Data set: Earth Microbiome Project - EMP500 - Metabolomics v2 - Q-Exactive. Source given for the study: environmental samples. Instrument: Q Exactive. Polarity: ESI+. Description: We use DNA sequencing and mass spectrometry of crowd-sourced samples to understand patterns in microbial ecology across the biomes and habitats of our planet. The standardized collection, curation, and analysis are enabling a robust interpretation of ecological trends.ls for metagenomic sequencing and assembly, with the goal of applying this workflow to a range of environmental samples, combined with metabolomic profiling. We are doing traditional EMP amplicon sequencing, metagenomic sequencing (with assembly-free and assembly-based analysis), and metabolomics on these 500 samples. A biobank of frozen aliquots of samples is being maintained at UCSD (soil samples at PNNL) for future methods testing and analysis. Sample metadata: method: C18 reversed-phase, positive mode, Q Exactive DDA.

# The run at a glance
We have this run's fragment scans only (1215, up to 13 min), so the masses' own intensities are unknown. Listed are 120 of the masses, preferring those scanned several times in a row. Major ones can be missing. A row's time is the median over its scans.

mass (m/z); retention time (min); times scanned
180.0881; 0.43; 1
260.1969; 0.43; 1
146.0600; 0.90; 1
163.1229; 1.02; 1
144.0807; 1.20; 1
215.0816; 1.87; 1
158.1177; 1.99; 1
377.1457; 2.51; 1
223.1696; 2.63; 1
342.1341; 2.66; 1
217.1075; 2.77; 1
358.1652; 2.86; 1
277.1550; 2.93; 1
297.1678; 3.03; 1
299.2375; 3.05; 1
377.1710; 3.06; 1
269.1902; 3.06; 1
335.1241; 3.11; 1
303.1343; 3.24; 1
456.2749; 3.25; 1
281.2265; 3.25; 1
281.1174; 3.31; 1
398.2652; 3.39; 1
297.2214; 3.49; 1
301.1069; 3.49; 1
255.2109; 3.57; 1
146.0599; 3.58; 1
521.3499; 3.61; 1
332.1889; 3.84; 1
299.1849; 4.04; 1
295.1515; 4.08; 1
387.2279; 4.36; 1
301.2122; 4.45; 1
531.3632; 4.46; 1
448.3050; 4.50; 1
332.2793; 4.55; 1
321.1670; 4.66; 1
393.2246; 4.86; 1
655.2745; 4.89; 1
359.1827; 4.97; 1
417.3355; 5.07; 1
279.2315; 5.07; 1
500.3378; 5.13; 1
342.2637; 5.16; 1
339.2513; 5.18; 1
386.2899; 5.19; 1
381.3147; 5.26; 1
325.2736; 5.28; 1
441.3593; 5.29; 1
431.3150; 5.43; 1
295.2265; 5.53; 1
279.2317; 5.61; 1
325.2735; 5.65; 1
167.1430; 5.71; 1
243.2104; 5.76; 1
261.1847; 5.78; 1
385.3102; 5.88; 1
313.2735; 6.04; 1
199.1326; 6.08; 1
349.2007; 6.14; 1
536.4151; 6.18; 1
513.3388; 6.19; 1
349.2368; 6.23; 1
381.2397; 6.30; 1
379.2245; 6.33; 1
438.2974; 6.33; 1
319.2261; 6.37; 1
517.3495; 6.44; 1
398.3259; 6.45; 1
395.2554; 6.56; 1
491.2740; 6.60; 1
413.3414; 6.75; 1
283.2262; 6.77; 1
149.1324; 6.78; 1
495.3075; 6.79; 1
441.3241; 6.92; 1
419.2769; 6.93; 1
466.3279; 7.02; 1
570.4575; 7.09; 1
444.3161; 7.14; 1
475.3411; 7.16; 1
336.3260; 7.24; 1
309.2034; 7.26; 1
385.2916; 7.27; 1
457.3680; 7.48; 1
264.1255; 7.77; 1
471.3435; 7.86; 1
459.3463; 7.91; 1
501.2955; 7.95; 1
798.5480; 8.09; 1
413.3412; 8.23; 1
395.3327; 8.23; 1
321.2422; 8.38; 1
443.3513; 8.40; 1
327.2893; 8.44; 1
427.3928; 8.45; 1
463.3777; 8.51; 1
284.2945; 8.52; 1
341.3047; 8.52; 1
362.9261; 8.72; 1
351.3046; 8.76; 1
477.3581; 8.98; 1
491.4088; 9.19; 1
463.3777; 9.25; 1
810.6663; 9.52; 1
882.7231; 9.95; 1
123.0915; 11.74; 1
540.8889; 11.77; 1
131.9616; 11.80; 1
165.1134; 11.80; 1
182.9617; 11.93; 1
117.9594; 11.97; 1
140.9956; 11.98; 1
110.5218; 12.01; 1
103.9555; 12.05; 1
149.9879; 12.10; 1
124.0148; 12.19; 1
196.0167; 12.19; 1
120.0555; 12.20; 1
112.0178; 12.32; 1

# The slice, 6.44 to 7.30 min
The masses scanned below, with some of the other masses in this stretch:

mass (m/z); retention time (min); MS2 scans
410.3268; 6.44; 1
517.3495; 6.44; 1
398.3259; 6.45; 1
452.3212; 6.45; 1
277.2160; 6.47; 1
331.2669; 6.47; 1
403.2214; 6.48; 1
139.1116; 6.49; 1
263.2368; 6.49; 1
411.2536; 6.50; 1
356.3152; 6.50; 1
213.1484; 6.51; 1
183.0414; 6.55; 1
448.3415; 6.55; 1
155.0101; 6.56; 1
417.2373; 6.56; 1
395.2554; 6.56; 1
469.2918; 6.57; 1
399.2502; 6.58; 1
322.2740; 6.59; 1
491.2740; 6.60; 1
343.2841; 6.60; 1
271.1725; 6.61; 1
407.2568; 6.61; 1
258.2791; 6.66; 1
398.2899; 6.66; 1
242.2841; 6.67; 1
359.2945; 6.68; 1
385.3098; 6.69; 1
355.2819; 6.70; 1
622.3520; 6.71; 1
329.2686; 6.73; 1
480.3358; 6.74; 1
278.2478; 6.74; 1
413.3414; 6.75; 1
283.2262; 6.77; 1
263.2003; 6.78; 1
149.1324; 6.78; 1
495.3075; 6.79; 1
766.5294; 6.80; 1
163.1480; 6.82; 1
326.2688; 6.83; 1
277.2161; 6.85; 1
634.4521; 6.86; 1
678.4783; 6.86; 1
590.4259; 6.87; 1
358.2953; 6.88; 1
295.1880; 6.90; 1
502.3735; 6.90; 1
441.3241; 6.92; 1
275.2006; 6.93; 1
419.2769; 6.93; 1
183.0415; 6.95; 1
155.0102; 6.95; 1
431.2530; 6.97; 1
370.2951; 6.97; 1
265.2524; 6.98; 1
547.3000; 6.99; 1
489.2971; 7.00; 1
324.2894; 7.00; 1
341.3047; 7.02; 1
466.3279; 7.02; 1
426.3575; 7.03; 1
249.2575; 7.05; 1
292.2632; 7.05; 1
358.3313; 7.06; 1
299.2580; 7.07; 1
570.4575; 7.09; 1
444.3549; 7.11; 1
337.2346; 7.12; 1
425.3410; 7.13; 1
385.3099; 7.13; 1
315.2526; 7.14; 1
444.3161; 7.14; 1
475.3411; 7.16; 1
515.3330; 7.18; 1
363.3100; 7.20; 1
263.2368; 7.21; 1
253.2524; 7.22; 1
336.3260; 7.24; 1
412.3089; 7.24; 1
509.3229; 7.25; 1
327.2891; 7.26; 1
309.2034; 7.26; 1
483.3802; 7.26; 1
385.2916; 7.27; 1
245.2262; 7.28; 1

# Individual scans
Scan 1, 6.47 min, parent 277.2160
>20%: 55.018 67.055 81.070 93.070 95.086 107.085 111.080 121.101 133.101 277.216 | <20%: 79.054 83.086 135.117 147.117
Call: Ion formula C18H29O2+; adduct and structure open. Possibly formed in the source.
Fragment ions:
  55.018 C3H3O+
  67.055 C5H7+
  79.054 C6H7+
  81.070 C6H9+
  83.086 C6H11+
  93.070 C7H9+
  95.086 C7H11+
  107.085 C8H11+
  111.080 C7H11O+
  121.101 C9H13+
  133.101 C10H13+
  135.117 C10H15+
  147.117 C11H15+
  277.216 C18H29O2+ precursor

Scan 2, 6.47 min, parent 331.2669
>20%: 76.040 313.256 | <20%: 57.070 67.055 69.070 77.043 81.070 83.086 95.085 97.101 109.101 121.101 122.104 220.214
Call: [M+H]+ of C18H35NO4; a weak lead is 3-hydroxyhexadecanoyl glycine, CCCCCCCCCCCCCC(O)CC(=O)NCC(=O)O or something close to it. The selected precursor is its M+1 isotope peak.

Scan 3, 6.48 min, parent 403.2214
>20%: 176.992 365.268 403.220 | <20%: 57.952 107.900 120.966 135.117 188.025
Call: Ion formula probably C18H37NaO6P+. This scan alone may not settle the call.
Fragment ions:
  135.117 C10H15+
  176.992 C3H7NaO5P+
  403.220 C18H37NaO6P+ precursor
Chance of each structure for C18H37O6P [M+Na]+:
  12-phosphonooxyoctadecanoate, CCCCCCC(CCCCCCCCCCC(=O)O)OP(=O)(O)O, p=0.08
  1-O-pentadecylglycerone 3-phosphate, CCCCCCCCCCCCCCCOCC(=O)COP(=O)(O)O, p=0.07
  9-phosphonooxyoctadecanoic acid, CCCCCCCCCC(CCCCCCCC(=O)O)OP(=O)(O)O, p=0.03
  10-phosphonooxyoctadecanoic acid, CCCCCCCCC(CCCCCCCCC(=O)O)OP(=O)(O)O, p=0.03
  (2-tetradecyl-1,3-dioxan-5-yl) dihydrogen phosphate, CCCCCCCCCCCCCCC1OCC(OP(=O)(O)O)CO1, p=0.03
  something else, p=0.76

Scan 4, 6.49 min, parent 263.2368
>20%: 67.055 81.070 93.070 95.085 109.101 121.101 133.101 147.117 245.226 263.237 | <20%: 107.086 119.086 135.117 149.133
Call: Ion formula C18H31O+; adduct and structure open. Class: Fatty Acyls.
Fragment ions:
  67.055 C5H7+
  81.070 C6H9+
  93.070 C7H9+
  95.085 C7H11+
  107.086 C8H11+
  109.101 C8H13+
  119.086 C9H11+
  121.101 C9H13+
  133.101 C10H13+
  135.117 C10H15+
  147.117 C11H15+
  149.133 C11H17+
  245.226 C18H29+ loss of H2O
  263.237 C18H31O+ precursor

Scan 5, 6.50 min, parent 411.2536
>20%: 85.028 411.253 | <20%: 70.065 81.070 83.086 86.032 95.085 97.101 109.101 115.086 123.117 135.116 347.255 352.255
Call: Likely formula C26H34O4 ([M+H]+, ion C26H35O4+). This scan alone may not settle the call.
Fragment ions:
  81.070 C6H9+
  83.086 C6H11+
  85.028 C4H5O2+
  95.085 C7H11+
  97.101 C7H13+
  109.101 C8H13+
  123.117 C9H15+
  135.116 C10H15+
  411.253 C26H35O4+ precursor
Chance of each structure for C26H34O4 [M+H]+:
  CCC=CCC=CCC=CCC=CCC=CCCCC(=O)c1c(O)cc(O)cc1O, p=0.36
  something else, p=0.64

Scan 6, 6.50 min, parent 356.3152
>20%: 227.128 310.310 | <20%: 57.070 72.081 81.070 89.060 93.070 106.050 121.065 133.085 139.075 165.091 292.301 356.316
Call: Likely formula C21H41NO3 ([M+H]+, ion C21H42NO3+).
Fragment ions:
  57.070 C4H9+
  72.081 C4H10N+
  93.070 C7H9+
  121.065 C8H9O+
  165.091 C10H13O2+
  292.301 C20H38N+ loss of CH2O2 + H2O
  310.310 C20H40NO+ loss of CH2O2
  356.316 C21H42NO3+ precursor

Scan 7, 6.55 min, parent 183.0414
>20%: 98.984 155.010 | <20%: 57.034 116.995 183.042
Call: Likely formula C5H11O5P ([M+H]+, ion C5H12O5P+). Class: Organic phosphoric acids and derivatives.
Fragment ions:
  57.034 C3H5O+
  98.984 H4O4P+ loss of C5H8O
  155.010 C3H8O5P+ loss of C2H4
  183.042 C5H12O5P+ precursor
Chance of each structure for C5H11O5P [M+H]+:
  ethyl oxiran-2-ylmethyl hydrogen phosphate, CCOP(=O)(O)OCC1CO1, p=0.30
  CCOP1(=O)OCC(CO)O1 (in silico), p=0.10
  CCOP1(=O)OCC(O)CO1 (in silico), p=0.03
  something else, p=0.57

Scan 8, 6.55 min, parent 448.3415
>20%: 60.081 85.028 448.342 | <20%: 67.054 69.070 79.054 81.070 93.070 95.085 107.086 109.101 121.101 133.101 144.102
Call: [M+H]+ of CAR 20:4, C27H45NO4; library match, given at the level the spectrum supports. The chain is known only by its carbons and double bonds.
Fragment ions:
  60.081 C3H10N+
  67.054 C5H7+
  69.070 C5H9+
  79.054 C6H7+
  81.070 C6H9+
  85.028 C4H5O2+
  93.070 C7H9+
  95.085 C7H11+
  107.086 C8H11+
  109.101 C8H13+
  121.101 C9H13+
  133.101 C10H13+
  144.102 C7H14NO2+
  448.342 C27H46NO4+ precursor

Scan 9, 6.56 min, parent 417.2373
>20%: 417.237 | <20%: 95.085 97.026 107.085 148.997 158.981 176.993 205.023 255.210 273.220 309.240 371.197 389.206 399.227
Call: Likely formula C19H39O6P ([M+Na]+, ion C19H39NaO6P+).
Fragment ions:
  95.085 C7H11+
  97.026 C3H6NaO2+
  107.085 C8H11+
  148.997 C2H7NaO4P+
  176.993 C3H7NaO5P+
  205.023 C5H11NaO5P+
  309.240 C17H34NaO3+
  371.197 C17H33NaO5P+ loss of C2H6O
  389.206 C17H35NaO6P+ loss of C2H4
  417.237 C19H39NaO6P+ precursor

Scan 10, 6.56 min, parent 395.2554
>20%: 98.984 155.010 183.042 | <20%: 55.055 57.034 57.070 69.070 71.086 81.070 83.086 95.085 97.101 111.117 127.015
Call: Appears at about the same time as scan 9, and together they fit one molecule, C19H39O6P, as [M+Na]+ there and [M+H]+ here. A weak lead: LPA O-16:1, C19H39O6P, [M+H]+.
Fragment ions:
  55.055 C4H7+
  57.034 C3H5O+
  57.070 C4H9+
  69.070 C5H9+
  71.086 C5H11+
  83.086 C6H11+
  95.085 C7H11+
  97.101 C7H13+
  98.984 H4O4P+
  111.117 C8H15+
  127.015 C2H8O4P+
  155.010 C3H8O5P+
  183.042 C5H12O5P+

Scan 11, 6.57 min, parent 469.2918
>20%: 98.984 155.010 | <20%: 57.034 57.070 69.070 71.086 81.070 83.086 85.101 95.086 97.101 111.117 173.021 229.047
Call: [M+H]+ of LPG O-16:1, C22H45O8P.
Fragment ions:
  57.034 C3H5O+
  57.070 C4H9+
  69.070 C5H9+
  83.086 C6H11+
  97.101 C7H13+
  98.984 H4O4P+
  155.010 C3H8O5P+
  173.021 C3H10O6P+
  229.047 C6H14O7P+

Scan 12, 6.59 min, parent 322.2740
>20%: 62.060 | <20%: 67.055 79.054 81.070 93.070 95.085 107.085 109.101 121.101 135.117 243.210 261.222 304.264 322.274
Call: A weak lead: NAE 18:3, C20H35NO2, [M+H]+.
Fragment ions:
  62.060 C2H8NO+
  67.055 C5H7+
  79.054 C6H7+
  81.070 C6H9+
  93.070 C7H9+
  95.085 C7H11+
  107.085 C8H11+
  109.101 C8H13+
  121.101 C9H13+
  261.222 C18H29O+ loss of C2H7NO
  322.274 C20H36NO2+ precursor

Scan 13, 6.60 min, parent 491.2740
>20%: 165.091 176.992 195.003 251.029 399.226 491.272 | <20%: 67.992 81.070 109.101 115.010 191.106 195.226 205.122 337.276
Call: Elutes with scan 11, and the two masses fit one molecule, C22H45O8P, as [M+H]+ there and [M+Na]+ here. A weak lead: LPG O-16:1, C22H45O8P, [M+Na]+.
Fragment ions:
  81.070 C6H9+
  109.101 C8H13+
  165.091 C10H13O2+
  176.992 C3H7NaO5P+
  191.106 C12H15O2+
  195.003 C3H9NaO6P+
  205.122 C13H17O2+
  251.029 C6H13NaO7P+
  399.226 C19H37NaO5P+ loss of C3H8O3
  491.272 C22H45NaO8P+ precursor

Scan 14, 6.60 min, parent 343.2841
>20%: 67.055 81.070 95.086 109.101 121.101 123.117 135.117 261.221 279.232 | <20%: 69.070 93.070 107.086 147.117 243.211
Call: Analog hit: FA 18:2 ethyl ester | [M+H]+ | delta +34.0055 | +H2O2. (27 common, 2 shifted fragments) Likely C20H38O4, observed as [M+H]+. The scaffold is a hypothesis.
Fragment ions:
  81.070 C6H9+
  93.070 C7H9+
  95.086 C7H11+
  107.086 C8H11+
  109.101 C8H13+
  121.101 C9H13+
  123.117 C9H15+
  135.117 C10H15+
  147.117 C11H15+
  279.232 C18H31O2+

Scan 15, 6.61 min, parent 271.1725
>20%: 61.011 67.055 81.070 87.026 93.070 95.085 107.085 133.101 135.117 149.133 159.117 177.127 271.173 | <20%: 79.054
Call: Ion formula probably C15H27O2S+.
Fragment ions:
  61.011 C2H5S+
  67.055 C5H7+
  79.054 C6H7+
  81.070 C6H9+
  87.026 C4H7S+
  93.070 C7H9+
  95.085 C7H11+
  107.085 C8H11+
  133.101 C10H13+
  135.117 C10H15+
  149.133 C11H17+
  159.117 C12H15+
  177.127 C12H17O+
  271.173 C15H27O2S+ precursor
Chance of each structure for C15H26O2S [M+H]+:
  CC(=O)C(CC1C(C)C=CCC1(C)C)SCCO, p=0.05
  CC1C=CCC(C)(C)C1CC(CC=O)SCCO, p=0.05
  something else, p=0.90

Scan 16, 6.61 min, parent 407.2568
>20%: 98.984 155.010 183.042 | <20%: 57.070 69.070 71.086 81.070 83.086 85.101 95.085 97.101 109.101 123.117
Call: Formula candidates: C20H40O6P+ 0.12. Small ions: 95.085 C7H11+, 81.070 C6H9+, 71.086 C5H11+.

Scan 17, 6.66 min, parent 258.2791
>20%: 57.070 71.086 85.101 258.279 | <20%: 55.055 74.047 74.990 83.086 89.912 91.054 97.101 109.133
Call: Ion formula C16H36NO+; adduct and structure open.
Fragment ions:
  55.055 C4H7+
  57.070 C4H9+
  71.086 C5H11+
  83.086 C6H11+
  85.101 C6H13+
  97.101 C7H13+
  258.279 C16H36NO+ precursor

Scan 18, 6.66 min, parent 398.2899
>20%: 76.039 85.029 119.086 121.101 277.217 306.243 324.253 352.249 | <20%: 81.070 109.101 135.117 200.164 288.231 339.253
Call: Ion formula C22H40NO5+; adduct and structure open.
Fragment ions:
  76.039 C2H6NO2+
  81.070 C6H9+
  85.029 C4H5O2+
  109.101 C8H13+
  119.086 C9H11+
  121.101 C9H13+
  135.117 C10H15+
  200.164 C11H22NO2+
  277.217 C18H29O2+
  288.231 C19H30NO+
  306.243 C19H32NO2+ loss of C3H8O3
  324.253 C19H34NO3+ loss of C3H6O2
  339.253 C20H35O4+ loss of C2H5NO
  352.249 C20H34NO4+ loss of C2H6O

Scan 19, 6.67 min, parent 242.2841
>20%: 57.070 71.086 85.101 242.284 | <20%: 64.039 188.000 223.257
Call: Ion formula C16H36N+; adduct and structure open.
Fragment ions:
  57.070 C4H9+
  71.086 C5H11+
  85.101 C6H13+
  242.284 C16H36N+ precursor

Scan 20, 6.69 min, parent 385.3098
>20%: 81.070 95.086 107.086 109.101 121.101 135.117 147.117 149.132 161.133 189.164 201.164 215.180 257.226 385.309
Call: Ion formula C26H41O2+; adduct and structure open.
Fragment ions:
  81.070 C6H9+
  95.086 C7H11+
  107.086 C8H11+
  109.101 C8H13+
  121.101 C9H13+
  135.117 C10H15+
  147.117 C11H15+
  149.132 C11H17+
  161.133 C12H17+
  189.164 C14H21+
  201.164 C15H21+
  215.180 C16H23+
  257.226 C19H29+
  385.309 C26H41O2+ precursor

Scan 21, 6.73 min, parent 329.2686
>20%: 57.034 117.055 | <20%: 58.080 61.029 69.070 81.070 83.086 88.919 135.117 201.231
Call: Likely formula C19H36O4 ([M+H]+, ion C19H37O4+).
Fragment ions:
  57.034 C3H5O+
  61.029 C2H5O2+
  69.070 C5H9+
  81.070 C6H9+
  83.086 C6H11+
  117.055 C5H9O3+
  135.117 C10H15+

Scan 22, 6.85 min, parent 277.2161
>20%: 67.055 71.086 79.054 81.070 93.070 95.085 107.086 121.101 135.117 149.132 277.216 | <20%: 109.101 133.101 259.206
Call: Ion formula C18H29O2+; adduct and structure open.
Fragment ions:
  67.055 C5H7+
  71.086 C5H11+
  79.054 C6H7+
  81.070 C6H9+
  93.070 C7H9+
  95.085 C7H11+
  107.086 C8H11+
  109.101 C8H13+
  121.101 C9H13+
  133.101 C10H13+
  135.117 C10H15+
  149.132 C11H17+
  259.206 C18H27O+ loss of H2O
  277.216 C18H29O2+ precursor

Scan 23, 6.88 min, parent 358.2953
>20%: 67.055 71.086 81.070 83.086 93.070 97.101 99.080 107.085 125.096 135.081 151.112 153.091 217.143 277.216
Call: Ion formula C20H40NO4+; adduct and structure open.
Fragment ions:
  67.055 C5H7+
  71.086 C5H11+
  81.070 C6H9+
  83.086 C6H11+
  93.070 C7H9+
  97.101 C7H13+
  99.080 C6H11O+
  107.085 C8H11+
  125.096 C8H13O+
  135.081 C9H11O+
  151.112 C10H15O+
  153.091 C9H13O2+
  217.143 C11H21O4+
  277.216 C18H29O2+

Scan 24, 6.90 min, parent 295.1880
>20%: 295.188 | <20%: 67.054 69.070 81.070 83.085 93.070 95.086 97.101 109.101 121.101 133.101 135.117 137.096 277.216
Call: Ion formula C15H28NaO4+; adduct and structure open. Another ion of the same compound would help confirm this.
Fragment ions:
  67.054 C5H7+
  69.070 C5H9+
  81.070 C6H9+
  83.085 C6H11+
  93.070 C7H9+
  95.086 C7H11+
  97.101 C7H13+
  109.101 C8H13+
  121.101 C9H13+
  133.101 C10H13+
  135.117 C10H15+
  137.096 C9H13O+
  295.188 C15H28NaO4+ precursor

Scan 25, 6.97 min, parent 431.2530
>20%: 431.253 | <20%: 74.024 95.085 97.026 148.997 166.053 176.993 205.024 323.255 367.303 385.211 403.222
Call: Likely formula C20H41O6P ([M+Na]+, ion C20H41NaO6P+).
Fragment ions:
  97.026 C3H6NaO2+
  148.997 C2H7NaO4P+
  205.024 C5H11NaO5P+
  323.255 C18H36NaO3+
  385.211 C18H35NaO5P+ loss of C2H6O
  431.253 C20H41NaO6P+ precursor

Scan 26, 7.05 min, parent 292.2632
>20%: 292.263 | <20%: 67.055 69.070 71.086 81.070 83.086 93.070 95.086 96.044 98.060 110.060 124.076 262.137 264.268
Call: Ion formula C19H34NO+; adduct and structure open.
Fragment ions:
  67.055 C5H7+
  69.070 C5H9+
  71.086 C5H11+
  81.070 C6H9+
  83.086 C6H11+
  93.070 C7H9+
  95.086 C7H11+
  96.044 C5H6NO+
  98.060 C5H8NO+
  110.060 C6H8NO+
  124.076 C7H10NO+
  264.268 C18H34N+ loss of CO
  292.263 C19H34NO+ precursor

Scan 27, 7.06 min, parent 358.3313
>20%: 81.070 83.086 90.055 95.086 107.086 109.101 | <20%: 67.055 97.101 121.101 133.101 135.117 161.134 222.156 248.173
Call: Ion formula C21H44NO3+; adduct and structure open.
Fragment ions:
  67.055 C5H7+
  81.070 C6H9+
  83.086 C6H11+
  90.055 C3H8NO2+
  95.086 C7H11+
  97.101 C7H13+
  107.086 C8H11+
  109.101 C8H13+
  121.101 C9H13+
  133.101 C10H13+
  135.117 C10H15+

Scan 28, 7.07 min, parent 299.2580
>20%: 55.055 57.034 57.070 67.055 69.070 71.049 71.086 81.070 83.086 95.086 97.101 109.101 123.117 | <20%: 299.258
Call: Ion formula C18H35O3+; adduct and structure open.
Fragment ions:
  55.055 C4H7+
  57.034 C3H5O+
  57.070 C4H9+
  67.055 C5H7+
  69.070 C5H9+
  71.049 C4H7O+
  71.086 C5H11+
  81.070 C6H9+
  83.086 C6H11+
  95.086 C7H11+
  97.101 C7H13+
  109.101 C8H13+
  123.117 C9H15+
  299.258 C18H35O3+ precursor

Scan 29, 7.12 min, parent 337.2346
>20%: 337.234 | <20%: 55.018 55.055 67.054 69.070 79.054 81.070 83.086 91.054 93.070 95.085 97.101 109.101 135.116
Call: Ion formula probably C18H34NaO4+.
Fragment ions:
  55.018 C3H3O+
  55.055 C4H7+
  67.054 C5H7+
  69.070 C5H9+
  79.054 C6H7+
  81.070 C6H9+
  83.086 C6H11+
  91.054 C7H7+
  93.070 C7H9+
  95.085 C7H11+
  97.101 C7H13+
  109.101 C8H13+
  135.116 C10H15+
  337.234 C18H34NaO4+ precursor

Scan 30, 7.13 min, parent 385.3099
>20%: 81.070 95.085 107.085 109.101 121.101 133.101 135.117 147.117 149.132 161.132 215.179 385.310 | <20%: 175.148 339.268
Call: Ion formula C26H41O2+; adduct and structure open. Class: Steroids and steroid derivatives.
Fragment ions:
  81.070 C6H9+
  95.085 C7H11+
  107.085 C8H11+
  109.101 C8H13+
  121.101 C9H13+
  133.101 C10H13+
  135.117 C10H15+
  147.117 C11H15+
  149.132 C11H17+
  161.132 C12H17+
  175.148 C13H19+
  215.179 C16H23+
  339.268 C24H35O+ loss of C2H6O
  385.310 C26H41O2+ precursor

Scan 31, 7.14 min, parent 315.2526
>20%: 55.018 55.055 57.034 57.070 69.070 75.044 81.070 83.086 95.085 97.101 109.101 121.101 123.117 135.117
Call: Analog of MG 18:1; mass difference -42.0470, -C3H6. 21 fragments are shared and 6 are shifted. Ion C18H35O4+, neutral C18H34O4. Most simply C3H6 fewer (shorter chain), position undetermined. The link is tentative.
Fragment ions:
  55.018 C3H3O+
  55.055 C4H7+
  57.034 C3H5O+
  57.070 C4H9+
  69.070 C5H9+
  81.070 C6H9+
  83.086 C6H11+
  95.085 C7H11+
  97.101 C7H13+
  109.101 C8H13+
  121.101 C9H13+
  123.117 C9H15+
  135.117 C10H15+

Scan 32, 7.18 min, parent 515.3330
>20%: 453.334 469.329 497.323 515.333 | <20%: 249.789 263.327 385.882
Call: Formula candidates: C29H48NaO6+ 0.73; C26H52KO7+ 0.08. The first would be C29H48O6 as [M+Na]+. If C29H48NaO6+: peaks explained: 497.323 C29H46NaO5+, 469.329 C28H46NaO4+, 453.334 C28H46NaO3+. Losses from the precursor: H2O to 497.323.

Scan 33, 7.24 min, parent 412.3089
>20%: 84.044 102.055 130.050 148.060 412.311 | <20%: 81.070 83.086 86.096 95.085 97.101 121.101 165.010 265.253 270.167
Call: Small ions: 148.060 C5H10NO4+, 130.050 C5H8NO3+, 102.055 C4H8NO2+, 95.085 C7H11+, 86.096 C5H12N+, 84.044 C4H6NO+.

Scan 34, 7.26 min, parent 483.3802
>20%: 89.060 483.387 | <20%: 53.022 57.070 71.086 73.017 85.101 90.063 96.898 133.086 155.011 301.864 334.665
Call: Small ions: 133.086 C6H13O3+, 89.060 C4H9O2+, 85.101 C6H13+, 71.086 C5H11+, 57.070 C4H9+.

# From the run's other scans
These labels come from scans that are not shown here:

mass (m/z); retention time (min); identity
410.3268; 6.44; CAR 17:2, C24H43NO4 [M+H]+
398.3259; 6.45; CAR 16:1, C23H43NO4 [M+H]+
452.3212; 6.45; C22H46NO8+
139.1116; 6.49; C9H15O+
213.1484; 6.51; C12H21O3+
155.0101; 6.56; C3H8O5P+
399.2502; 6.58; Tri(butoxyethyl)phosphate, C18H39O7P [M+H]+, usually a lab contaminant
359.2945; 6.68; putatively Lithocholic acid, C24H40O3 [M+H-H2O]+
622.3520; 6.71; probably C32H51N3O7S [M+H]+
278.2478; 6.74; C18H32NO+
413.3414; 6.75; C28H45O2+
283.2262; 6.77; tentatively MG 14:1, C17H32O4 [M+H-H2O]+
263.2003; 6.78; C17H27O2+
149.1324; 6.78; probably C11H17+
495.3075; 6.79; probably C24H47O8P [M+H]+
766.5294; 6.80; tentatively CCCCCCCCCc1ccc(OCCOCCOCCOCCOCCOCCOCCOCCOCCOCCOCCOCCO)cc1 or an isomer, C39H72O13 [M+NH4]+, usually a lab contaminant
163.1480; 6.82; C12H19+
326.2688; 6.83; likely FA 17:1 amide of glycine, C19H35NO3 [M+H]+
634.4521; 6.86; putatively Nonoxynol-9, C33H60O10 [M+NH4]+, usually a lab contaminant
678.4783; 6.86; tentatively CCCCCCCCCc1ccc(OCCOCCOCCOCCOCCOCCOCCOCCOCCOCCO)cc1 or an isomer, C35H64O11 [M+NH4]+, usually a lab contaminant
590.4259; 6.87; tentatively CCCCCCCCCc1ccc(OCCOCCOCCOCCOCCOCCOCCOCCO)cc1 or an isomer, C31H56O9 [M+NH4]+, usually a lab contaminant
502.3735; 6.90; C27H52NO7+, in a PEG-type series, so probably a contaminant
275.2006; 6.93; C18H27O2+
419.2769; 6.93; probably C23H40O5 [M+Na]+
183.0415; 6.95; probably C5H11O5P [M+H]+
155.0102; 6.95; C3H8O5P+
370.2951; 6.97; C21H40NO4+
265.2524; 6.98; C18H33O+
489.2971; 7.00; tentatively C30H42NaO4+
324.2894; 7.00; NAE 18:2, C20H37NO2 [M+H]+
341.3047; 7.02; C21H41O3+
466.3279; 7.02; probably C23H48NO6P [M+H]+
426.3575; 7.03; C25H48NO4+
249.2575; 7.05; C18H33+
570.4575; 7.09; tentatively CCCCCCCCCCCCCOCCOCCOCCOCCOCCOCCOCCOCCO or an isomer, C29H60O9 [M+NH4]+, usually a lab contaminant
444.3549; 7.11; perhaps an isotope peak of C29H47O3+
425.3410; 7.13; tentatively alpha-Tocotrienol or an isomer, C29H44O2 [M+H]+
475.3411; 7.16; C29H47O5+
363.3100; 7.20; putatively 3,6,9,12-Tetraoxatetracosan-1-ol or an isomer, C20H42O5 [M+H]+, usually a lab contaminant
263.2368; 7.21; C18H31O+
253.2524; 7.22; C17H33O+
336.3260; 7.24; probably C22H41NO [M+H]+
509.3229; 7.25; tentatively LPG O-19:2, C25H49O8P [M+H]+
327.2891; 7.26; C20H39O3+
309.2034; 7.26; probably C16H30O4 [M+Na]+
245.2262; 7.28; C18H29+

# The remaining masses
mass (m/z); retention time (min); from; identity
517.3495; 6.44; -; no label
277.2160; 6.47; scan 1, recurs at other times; C18H29O2+ (perhaps background, or a peak's tail)
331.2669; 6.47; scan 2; perhaps an isotope peak of C18H36NO4+
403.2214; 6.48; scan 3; tentatively C18H37NaO6P+
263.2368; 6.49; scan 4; C18H31O+
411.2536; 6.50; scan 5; probably C26H34O4 [M+H]+
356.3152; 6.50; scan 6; probably C21H41NO3 [M+H]+
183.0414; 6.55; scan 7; probably C5H11O5P [M+H]+
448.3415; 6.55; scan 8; putatively CAR 20:4, C27H45NO4 [M+H]+
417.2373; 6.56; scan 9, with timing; probably [M+Na]+ of the molecule that gives 395.2554 (tentatively LPA O-16:1)
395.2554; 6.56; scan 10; tentatively LPA O-16:1, C19H39O6P [M+H]+
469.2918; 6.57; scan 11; LPG O-16:1, C22H45O8P [M+H]+
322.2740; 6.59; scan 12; tentatively NAE 18:3, C20H35NO2 [M+H]+
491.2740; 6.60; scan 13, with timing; probably [M+Na]+ of the molecule that gives 469.2918 (LPG O-16:1)
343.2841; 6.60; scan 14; probably C20H38O4 [M+H]+
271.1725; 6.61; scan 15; tentatively C15H27O2S+
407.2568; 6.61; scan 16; no label
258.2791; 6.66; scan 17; C16H36NO+
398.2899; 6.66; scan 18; C22H40NO5+
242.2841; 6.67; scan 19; C16H36N+
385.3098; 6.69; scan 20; C26H41O2+
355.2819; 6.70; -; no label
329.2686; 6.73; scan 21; probably C19H36O4 [M+H]+
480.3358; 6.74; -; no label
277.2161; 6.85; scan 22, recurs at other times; C18H29O2+ (perhaps background, or a peak's tail)
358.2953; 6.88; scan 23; C20H40NO4+
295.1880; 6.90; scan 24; probably C15H28NaO4+
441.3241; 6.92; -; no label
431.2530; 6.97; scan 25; probably C20H41O6P [M+Na]+
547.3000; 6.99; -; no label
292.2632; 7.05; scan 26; C19H34NO+
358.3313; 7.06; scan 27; C21H44NO3+
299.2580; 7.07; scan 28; C18H35O3+
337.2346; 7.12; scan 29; tentatively C18H34NaO4+
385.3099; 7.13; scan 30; C26H41O2+
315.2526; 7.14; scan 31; C18H35O4+
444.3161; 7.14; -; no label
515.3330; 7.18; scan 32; no label
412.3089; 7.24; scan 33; no label
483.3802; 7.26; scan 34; no label
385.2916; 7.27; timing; probably [M+Na]+ of the molecule that gives 363.3100 (putatively 3,6,9,12-Tetraoxatetracosan-1-ol or an isomer), usually a lab contaminant

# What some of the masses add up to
- At 6.56 min, 2 masses probably come from one molecule, tentatively LPA O-16:1 (C19H39O6P): 395.2554 [M+H]+ and 417.2373 [M+Na]+.
- At 6.57 min, 2 masses probably come from one molecule, LPG O-16:1 (C22H45O8P): 469.2918 [M+H]+ and 491.2740 [M+Na]+.
- At 7.20 min, 2 masses probably come from one molecule, putatively 3,6,9,12-Tetraoxatetracosan-1-ol or an isomer (C20H42O5), usually a lab contaminant: 363.3100 [M+H]+ and 385.2916 [M+Na]+.